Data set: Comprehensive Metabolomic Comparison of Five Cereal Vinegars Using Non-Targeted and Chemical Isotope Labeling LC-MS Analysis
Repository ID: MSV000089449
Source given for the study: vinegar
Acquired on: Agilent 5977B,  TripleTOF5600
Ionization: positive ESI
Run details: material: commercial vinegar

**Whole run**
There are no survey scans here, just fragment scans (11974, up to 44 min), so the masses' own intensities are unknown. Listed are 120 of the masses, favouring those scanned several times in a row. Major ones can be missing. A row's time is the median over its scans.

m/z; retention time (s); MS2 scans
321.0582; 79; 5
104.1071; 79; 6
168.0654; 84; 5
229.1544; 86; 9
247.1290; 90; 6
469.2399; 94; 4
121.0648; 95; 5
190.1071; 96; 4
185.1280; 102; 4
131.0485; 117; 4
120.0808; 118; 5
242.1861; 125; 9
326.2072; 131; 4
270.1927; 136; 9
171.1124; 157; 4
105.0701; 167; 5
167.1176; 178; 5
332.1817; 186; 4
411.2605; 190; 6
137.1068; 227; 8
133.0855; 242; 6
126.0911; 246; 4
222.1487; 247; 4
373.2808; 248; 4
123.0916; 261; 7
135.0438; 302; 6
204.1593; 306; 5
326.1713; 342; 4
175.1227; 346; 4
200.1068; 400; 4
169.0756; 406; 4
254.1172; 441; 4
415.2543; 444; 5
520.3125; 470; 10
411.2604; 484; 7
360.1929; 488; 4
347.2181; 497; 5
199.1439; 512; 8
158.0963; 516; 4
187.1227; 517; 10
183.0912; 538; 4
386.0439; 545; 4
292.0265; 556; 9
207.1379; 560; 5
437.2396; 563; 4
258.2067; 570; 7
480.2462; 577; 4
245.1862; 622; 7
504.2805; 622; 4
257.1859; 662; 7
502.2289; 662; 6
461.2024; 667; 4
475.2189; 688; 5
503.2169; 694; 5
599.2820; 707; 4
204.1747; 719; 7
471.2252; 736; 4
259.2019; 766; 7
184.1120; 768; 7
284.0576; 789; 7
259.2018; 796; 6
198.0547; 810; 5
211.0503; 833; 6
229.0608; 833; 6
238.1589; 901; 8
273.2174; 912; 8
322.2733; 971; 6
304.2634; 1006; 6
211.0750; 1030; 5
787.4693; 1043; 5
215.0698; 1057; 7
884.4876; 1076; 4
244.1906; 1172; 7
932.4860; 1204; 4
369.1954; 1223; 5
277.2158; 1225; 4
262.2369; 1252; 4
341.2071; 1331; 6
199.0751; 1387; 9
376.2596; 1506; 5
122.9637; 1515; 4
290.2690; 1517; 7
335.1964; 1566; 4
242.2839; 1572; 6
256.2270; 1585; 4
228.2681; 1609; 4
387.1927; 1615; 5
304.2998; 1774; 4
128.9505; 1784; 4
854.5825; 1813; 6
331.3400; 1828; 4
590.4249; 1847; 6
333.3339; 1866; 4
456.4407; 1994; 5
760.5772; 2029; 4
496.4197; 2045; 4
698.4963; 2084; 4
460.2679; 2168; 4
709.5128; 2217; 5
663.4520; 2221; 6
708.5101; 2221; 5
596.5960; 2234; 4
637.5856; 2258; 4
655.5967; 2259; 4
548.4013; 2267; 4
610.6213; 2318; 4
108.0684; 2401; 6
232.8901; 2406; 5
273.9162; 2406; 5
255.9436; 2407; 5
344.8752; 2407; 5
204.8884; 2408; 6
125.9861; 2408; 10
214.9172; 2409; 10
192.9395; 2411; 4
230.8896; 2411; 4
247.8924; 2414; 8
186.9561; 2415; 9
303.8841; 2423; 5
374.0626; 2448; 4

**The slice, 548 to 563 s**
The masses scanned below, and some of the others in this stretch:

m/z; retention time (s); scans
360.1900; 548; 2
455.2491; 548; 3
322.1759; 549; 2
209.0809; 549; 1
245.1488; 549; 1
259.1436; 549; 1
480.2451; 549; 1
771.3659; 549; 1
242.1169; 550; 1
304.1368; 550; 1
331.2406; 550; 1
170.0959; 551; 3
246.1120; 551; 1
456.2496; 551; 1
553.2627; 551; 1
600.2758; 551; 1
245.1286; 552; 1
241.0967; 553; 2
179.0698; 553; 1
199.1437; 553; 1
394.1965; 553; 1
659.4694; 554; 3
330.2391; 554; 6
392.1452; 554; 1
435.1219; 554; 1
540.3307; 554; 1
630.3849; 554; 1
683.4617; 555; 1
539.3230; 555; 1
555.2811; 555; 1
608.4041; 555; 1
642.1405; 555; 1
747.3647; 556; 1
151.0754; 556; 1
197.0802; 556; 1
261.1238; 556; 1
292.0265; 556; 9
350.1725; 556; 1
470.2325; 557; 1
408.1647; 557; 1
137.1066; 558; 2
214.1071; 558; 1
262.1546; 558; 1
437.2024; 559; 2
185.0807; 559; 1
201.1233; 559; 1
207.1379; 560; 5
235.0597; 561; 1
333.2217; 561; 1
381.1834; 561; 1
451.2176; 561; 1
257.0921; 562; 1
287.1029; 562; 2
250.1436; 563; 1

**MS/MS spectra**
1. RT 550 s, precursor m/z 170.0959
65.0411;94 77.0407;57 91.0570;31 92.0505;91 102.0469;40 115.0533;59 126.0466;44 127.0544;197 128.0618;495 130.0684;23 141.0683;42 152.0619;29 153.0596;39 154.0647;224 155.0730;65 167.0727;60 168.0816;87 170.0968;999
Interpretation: Ion formula C12H12N+; adduct and structure open. (p = 1.00).
Peak formulas, by exact mass:
- 170.0968 = precursor
- 155.0730 = C11H9N+•
- 154.0647 = C11H8N+
- 128.0618 = C10H8+•
- 127.0544 = C10H7+
- 115.0533 = C9H7+
- 92.0505 = C6H6N+

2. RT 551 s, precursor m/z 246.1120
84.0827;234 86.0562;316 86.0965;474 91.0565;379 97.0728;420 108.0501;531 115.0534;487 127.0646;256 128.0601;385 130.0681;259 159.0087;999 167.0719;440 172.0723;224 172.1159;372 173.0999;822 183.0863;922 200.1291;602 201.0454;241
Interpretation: Ion formula probably C14H16NO3+. Much of the strong signal is not assigned to this ion.

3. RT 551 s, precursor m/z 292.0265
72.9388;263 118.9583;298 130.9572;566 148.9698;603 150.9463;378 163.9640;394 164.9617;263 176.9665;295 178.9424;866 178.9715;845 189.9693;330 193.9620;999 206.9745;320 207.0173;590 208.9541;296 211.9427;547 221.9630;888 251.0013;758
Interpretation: Likely inorganic or metal-containing ion. This scan alone may not settle the call. (p = 0.78)

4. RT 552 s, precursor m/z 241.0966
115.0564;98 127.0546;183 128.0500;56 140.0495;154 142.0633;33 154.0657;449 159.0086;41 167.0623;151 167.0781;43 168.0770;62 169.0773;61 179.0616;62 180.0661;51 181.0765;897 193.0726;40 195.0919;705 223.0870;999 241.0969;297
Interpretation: Putatively 3-(9H-pyrido(3,4-b)indol-1-yl)propanoic acid (C14H12N2O2, [M+H]+): O=C(O)CCc1nccc2c1[nH]c1ccccc12. (Harmala alkaloids).
Peak formulas, by exact mass:
- 241.0969 = precursor
- 223.0870 = C14H11N2O+
- 195.0919 = C13H11N2+
- 181.0765 = C12H9N2+ from *Cc1nccc2c1[nH]c1ccccc12
- 169.0773 = C11H9N2+ from *c1nccc2c1[nH]c1ccccc12
- 154.0657 = C11H8N+
- 140.0495 = C10H6N+

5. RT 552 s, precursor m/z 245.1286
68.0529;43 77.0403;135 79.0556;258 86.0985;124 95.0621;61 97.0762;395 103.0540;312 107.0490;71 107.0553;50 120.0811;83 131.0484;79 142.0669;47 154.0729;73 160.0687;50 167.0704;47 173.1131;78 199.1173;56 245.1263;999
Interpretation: Small ions: 120.0811 C8H10N+, 103.0540 C8H7+, 97.0762 C5H9N2+. Possible markers: 120.0811 (phenylalanine immonium).

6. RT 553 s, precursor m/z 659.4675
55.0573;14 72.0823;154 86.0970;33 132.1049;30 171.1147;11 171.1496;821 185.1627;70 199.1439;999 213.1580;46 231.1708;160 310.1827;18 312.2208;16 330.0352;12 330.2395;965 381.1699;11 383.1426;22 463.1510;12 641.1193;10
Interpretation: Ion formula C32H63N6O8+; adduct and structure open. (p = 1.00).
Peak formulas, by exact mass:
- 330.2395 = C16H32N3O4+
- 231.1708 = C11H23N2O3+
- 199.1439 = C10H19N2O2+
- 171.1496 = C9H19N2O+

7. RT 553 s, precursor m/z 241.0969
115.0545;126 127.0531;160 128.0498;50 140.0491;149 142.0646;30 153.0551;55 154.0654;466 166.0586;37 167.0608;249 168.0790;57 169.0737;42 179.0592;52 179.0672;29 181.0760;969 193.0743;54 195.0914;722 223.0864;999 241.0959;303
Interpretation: [M+H]+ of 3-(9H-pyrido(3,4-b)indol-1-yl)propanoic acid (C14H12N2O2); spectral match. O=C(O)CCc1nccc2c1[nH]c1ccccc12. Class: Harmala alkaloids.
Peak formulas, by exact mass:
- 241.0959 = precursor
- 223.0864 = C14H11N2O+
- 195.0914 = C13H11N2+
- 181.0760 = C12H9N2+ from *Cc1nccc2c1[nH]c1ccccc12
- 167.0608 = C11H7N2+ from *c1nccc2c1[nH]c1ccccc12
- 154.0654 = C11H8N+
- 142.0646 = C10H8N+
- 140.0491 = C10H6N+
- 115.0545 = C9H7+

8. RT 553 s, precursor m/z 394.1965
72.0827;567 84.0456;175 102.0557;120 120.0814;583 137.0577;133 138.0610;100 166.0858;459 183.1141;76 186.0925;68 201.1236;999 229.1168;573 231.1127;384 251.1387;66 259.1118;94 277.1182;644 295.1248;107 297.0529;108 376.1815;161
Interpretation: [M+H]+ of C19H27N3O6; a weak lead is Val-Glu-Phe, CC(C)C(N)C(=O)NC(CCC(=O)O)C(=O)NC(Cc1ccccc1)C(=O)O or something close to it. (p = 0.67). Likely class: Carboxylic acids and derivatives.
Peak formulas, by exact mass:
- 277.1182 = C14H17N2O4+
- 251.1387 = C13H19N2O3+
- 231.1127 = C13H15N2O2+
- 201.1236 = C9H17N2O3+
- 186.0925 = C12H12NO+
- 183.1141 = C9H15N2O2+
- 166.0858 = C9H12NO2+
- 137.0577 = C6H7N3O+•
- 120.0814 = C8H10N+
- 102.0557 = C4H8NO2+
- 84.0456 = C4H6NO+

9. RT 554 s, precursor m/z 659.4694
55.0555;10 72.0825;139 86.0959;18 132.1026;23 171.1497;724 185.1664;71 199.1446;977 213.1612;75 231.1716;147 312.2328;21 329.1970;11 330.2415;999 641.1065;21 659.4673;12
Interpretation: Ion formula C32H63N6O8+; adduct and structure open. (p = 1.00).
Peak formulas, by exact mass:
- 659.4673 = precursor
- 231.1716 = C11H23N2O3+
- 213.1612 = C11H21N2O2+
- 199.1446 = C10H19N2O2+
- 185.1664 = C10H21N2O+
- 171.1497 = C9H19N2O+

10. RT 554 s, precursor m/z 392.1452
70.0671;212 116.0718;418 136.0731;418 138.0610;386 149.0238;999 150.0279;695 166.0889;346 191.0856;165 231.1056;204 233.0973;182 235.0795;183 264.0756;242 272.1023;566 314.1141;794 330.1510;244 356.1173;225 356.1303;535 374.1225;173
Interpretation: Small ions: 116.0718 C5H10NO2+.

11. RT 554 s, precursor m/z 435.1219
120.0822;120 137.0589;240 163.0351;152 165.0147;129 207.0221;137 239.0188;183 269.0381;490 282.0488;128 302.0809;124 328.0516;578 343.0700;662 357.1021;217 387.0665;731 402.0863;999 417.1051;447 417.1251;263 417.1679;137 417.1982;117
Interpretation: Ranked ion formulas (unconfirmed): C20H23N2O7S+ 0.16.

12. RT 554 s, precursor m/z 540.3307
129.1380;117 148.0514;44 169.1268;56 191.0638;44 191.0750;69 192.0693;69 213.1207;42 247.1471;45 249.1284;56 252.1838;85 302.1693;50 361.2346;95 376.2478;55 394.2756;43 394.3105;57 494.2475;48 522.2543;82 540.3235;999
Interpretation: Precursor loses C6H10O4 to 394.2756. Small ions: 129.1380 C7H17N2+.

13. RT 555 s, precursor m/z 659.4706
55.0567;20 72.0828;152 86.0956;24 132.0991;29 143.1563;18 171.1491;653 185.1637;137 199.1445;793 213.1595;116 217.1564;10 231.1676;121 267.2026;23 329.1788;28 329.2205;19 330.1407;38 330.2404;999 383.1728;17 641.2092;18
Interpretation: Ion formula C32H63N6O8+; adduct and structure open. (p = 1.00).
Peak formulas, by exact mass:
- 330.2404 = C16H32N3O4+
- 213.1595 = C11H21N2O2+
- 199.1445 = C10H19N2O2+
- 171.1491 = C9H19N2O+

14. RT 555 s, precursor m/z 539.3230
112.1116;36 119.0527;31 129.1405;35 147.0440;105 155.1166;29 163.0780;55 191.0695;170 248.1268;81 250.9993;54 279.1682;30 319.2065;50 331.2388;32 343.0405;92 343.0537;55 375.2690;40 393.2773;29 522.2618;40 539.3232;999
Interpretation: Small ions: 112.1116 C7H14N+.

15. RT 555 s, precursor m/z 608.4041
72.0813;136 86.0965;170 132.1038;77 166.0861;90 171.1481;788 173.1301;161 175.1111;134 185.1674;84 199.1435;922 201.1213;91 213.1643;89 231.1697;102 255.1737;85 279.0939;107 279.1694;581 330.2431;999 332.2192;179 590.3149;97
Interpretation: Ion formula probably C31H54N5O7+. (p = 0.51).
Peak formulas, by exact mass:
- 332.2192 = C15H30N3O5+
- 330.2431 = C21H32NO2+
- 255.1737 = C18H23O+
- 231.1697 = C11H23N2O3+
- 213.1643 = C16H21+
- 199.1435 = C10H19N2O2+
- 175.1111 = C12H15O+
- 166.0861 = C9H12NO2+
- 86.0965 = C5H12N+
- 72.0813 = C4H10N+

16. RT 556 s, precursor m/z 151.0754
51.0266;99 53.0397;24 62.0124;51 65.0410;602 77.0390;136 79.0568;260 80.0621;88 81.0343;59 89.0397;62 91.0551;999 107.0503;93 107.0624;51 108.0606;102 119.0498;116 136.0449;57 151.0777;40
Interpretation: Ion formula C9H11O2+; adduct and structure open. (p = 0.94).
Peak formulas, by exact mass:
- 119.0498 = C8H7O+
- 107.0503 = C7H7O+
- 91.0551 = C7H7+
- 89.0397 = C7H5+
- 81.0343 = C5H5O+
- 77.0390 = C6H5+

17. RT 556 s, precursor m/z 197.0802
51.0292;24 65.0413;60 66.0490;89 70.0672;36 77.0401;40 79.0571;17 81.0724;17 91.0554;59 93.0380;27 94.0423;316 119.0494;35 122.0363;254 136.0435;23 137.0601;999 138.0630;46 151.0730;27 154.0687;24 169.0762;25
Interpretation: Ion formula probably C10H13O4+. This spectrum alone may not be enough to confirm it. (p = 0.59).
Peak formulas, by exact mass:
- 137.0601 = C8H9O2+
- 122.0363 = C7H6O2+•
- 94.0423 = C6H6O+•
- 91.0554 = C7H7+
Chance of each structure for C10H12O4 [M+H]+:
- 4Hydroxy3MEthoxyPhenylPropionic acid, COc1cc(CCC(=O)O)ccc1O (0.25)
- COC(=O)Cc1ccc(O)c(OC)c1 (0.08)
- none of these (0.67)

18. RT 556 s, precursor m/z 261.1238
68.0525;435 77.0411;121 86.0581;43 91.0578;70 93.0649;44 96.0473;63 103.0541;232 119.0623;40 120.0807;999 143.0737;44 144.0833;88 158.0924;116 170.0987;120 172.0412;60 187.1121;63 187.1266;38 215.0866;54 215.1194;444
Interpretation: Precursor loses CH2O2 to 215.1194. Small ions: 120.0807 C8H10N+, 103.0541 C8H7+. Possible markers: 120.0807 (phenylalanine immonium).

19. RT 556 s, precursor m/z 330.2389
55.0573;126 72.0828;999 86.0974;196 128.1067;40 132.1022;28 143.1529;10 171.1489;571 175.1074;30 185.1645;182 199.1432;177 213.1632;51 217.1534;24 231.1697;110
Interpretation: Ion formula C16H32N3O4+; adduct and structure open. (p = 1.00).
Peak formulas, by exact mass:
- 231.1697 = C11H23N2O3+
- 199.1432 = C10H19N2O2+
- 185.1645 = C10H21N2O+
- 171.1489 = C9H19N2O+
- 128.1067 = C7H14NO+
- 86.0974 = C5H12N+

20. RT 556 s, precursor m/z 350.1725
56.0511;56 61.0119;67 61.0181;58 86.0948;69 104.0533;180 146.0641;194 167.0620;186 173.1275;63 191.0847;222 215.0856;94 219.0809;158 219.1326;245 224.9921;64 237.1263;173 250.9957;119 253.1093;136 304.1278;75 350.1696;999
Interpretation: Not annotated.

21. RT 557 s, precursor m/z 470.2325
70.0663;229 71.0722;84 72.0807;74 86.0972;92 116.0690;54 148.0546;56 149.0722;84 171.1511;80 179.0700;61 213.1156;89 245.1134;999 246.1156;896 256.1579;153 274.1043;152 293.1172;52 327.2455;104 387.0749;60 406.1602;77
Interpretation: Likely formula C21H32N4O8 ([M+H]+, ion C21H33N4O8+). (p = 0.87) Likely class: Polypeptides. What was isolated is the M+1 isotope of that ion.

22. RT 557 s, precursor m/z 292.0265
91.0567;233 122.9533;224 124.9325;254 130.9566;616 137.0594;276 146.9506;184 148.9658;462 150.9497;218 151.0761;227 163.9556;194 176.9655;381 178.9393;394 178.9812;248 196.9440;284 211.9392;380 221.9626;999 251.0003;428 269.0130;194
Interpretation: Likely inorganic or metal-containing ion. This scan alone may not settle the call. (p = 0.78)

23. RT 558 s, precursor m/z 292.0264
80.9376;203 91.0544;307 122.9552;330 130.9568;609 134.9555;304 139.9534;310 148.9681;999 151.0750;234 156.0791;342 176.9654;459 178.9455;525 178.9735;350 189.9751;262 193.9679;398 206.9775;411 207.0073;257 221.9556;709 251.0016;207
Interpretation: Likely inorganic or metal-containing ion. This scan alone may not settle the call. (p = 0.78)

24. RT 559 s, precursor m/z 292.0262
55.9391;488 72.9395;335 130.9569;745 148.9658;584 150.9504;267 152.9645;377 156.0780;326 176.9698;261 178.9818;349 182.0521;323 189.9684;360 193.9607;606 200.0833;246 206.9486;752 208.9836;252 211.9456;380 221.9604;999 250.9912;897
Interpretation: Likely inorganic or metal-containing ion. This scan alone may not settle the call. (p = 0.77)

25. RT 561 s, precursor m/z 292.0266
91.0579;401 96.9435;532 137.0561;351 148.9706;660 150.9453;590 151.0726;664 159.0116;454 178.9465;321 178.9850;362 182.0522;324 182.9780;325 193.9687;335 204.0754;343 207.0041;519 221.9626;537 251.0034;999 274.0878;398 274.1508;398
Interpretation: Likely inorganic or metal-containing ion. This scan alone may not settle the call. (p = 0.78)

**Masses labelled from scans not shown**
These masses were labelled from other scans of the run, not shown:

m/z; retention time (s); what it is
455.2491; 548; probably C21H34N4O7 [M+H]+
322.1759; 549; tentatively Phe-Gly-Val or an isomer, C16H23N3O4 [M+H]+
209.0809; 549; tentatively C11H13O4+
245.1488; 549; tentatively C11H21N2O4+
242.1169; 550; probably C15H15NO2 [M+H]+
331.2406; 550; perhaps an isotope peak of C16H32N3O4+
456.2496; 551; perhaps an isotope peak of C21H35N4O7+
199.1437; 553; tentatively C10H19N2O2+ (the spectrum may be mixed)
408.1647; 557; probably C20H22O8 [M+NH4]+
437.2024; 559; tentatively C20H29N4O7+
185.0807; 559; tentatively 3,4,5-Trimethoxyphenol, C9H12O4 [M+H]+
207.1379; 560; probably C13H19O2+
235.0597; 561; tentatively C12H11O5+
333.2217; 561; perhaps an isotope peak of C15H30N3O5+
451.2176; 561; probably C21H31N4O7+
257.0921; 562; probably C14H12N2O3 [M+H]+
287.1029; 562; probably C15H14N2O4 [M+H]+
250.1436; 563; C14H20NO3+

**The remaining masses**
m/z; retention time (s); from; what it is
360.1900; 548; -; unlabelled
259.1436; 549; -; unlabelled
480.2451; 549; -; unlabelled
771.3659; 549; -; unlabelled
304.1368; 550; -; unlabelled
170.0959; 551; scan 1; C12H12N+
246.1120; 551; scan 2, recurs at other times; tentatively C14H16NO3+ (the spectrum may be mixed) (perhaps background, or a peak's tail)
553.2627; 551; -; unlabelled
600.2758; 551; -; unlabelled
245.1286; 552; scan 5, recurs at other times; unlabelled (perhaps background, or a peak's tail)
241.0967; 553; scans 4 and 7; putatively 3-(9H-pyrido(3,4-b)indol-1-yl)propanoic acid, C14H12N2O2 [M+H]+
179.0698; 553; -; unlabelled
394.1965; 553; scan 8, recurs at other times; tentatively Val-Glu-Phe or an isomer, C19H27N3O6 [M+H]+ (perhaps background, or a peak's tail)
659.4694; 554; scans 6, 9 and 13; C32H63N6O8+
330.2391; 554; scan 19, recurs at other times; C16H32N3O4+ (perhaps background, or a peak's tail)
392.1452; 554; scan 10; unlabelled
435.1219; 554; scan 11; unlabelled
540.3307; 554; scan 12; unlabelled
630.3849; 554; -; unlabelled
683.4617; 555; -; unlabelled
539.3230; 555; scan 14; unlabelled
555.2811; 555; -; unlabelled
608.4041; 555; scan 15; tentatively C31H54N5O7+
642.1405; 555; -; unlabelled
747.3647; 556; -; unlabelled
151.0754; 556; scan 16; C9H11O2+
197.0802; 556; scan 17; tentatively C10H13O4+
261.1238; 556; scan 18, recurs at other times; unlabelled (perhaps background, or a peak's tail)
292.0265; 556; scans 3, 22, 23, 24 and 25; probably an inorganic or metal-containing ion
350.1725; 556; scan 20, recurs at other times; unlabelled (perhaps background, or a peak's tail)
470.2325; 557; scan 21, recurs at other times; perhaps an isotope peak of C21H33N4O8+ (perhaps background, or a peak's tail)
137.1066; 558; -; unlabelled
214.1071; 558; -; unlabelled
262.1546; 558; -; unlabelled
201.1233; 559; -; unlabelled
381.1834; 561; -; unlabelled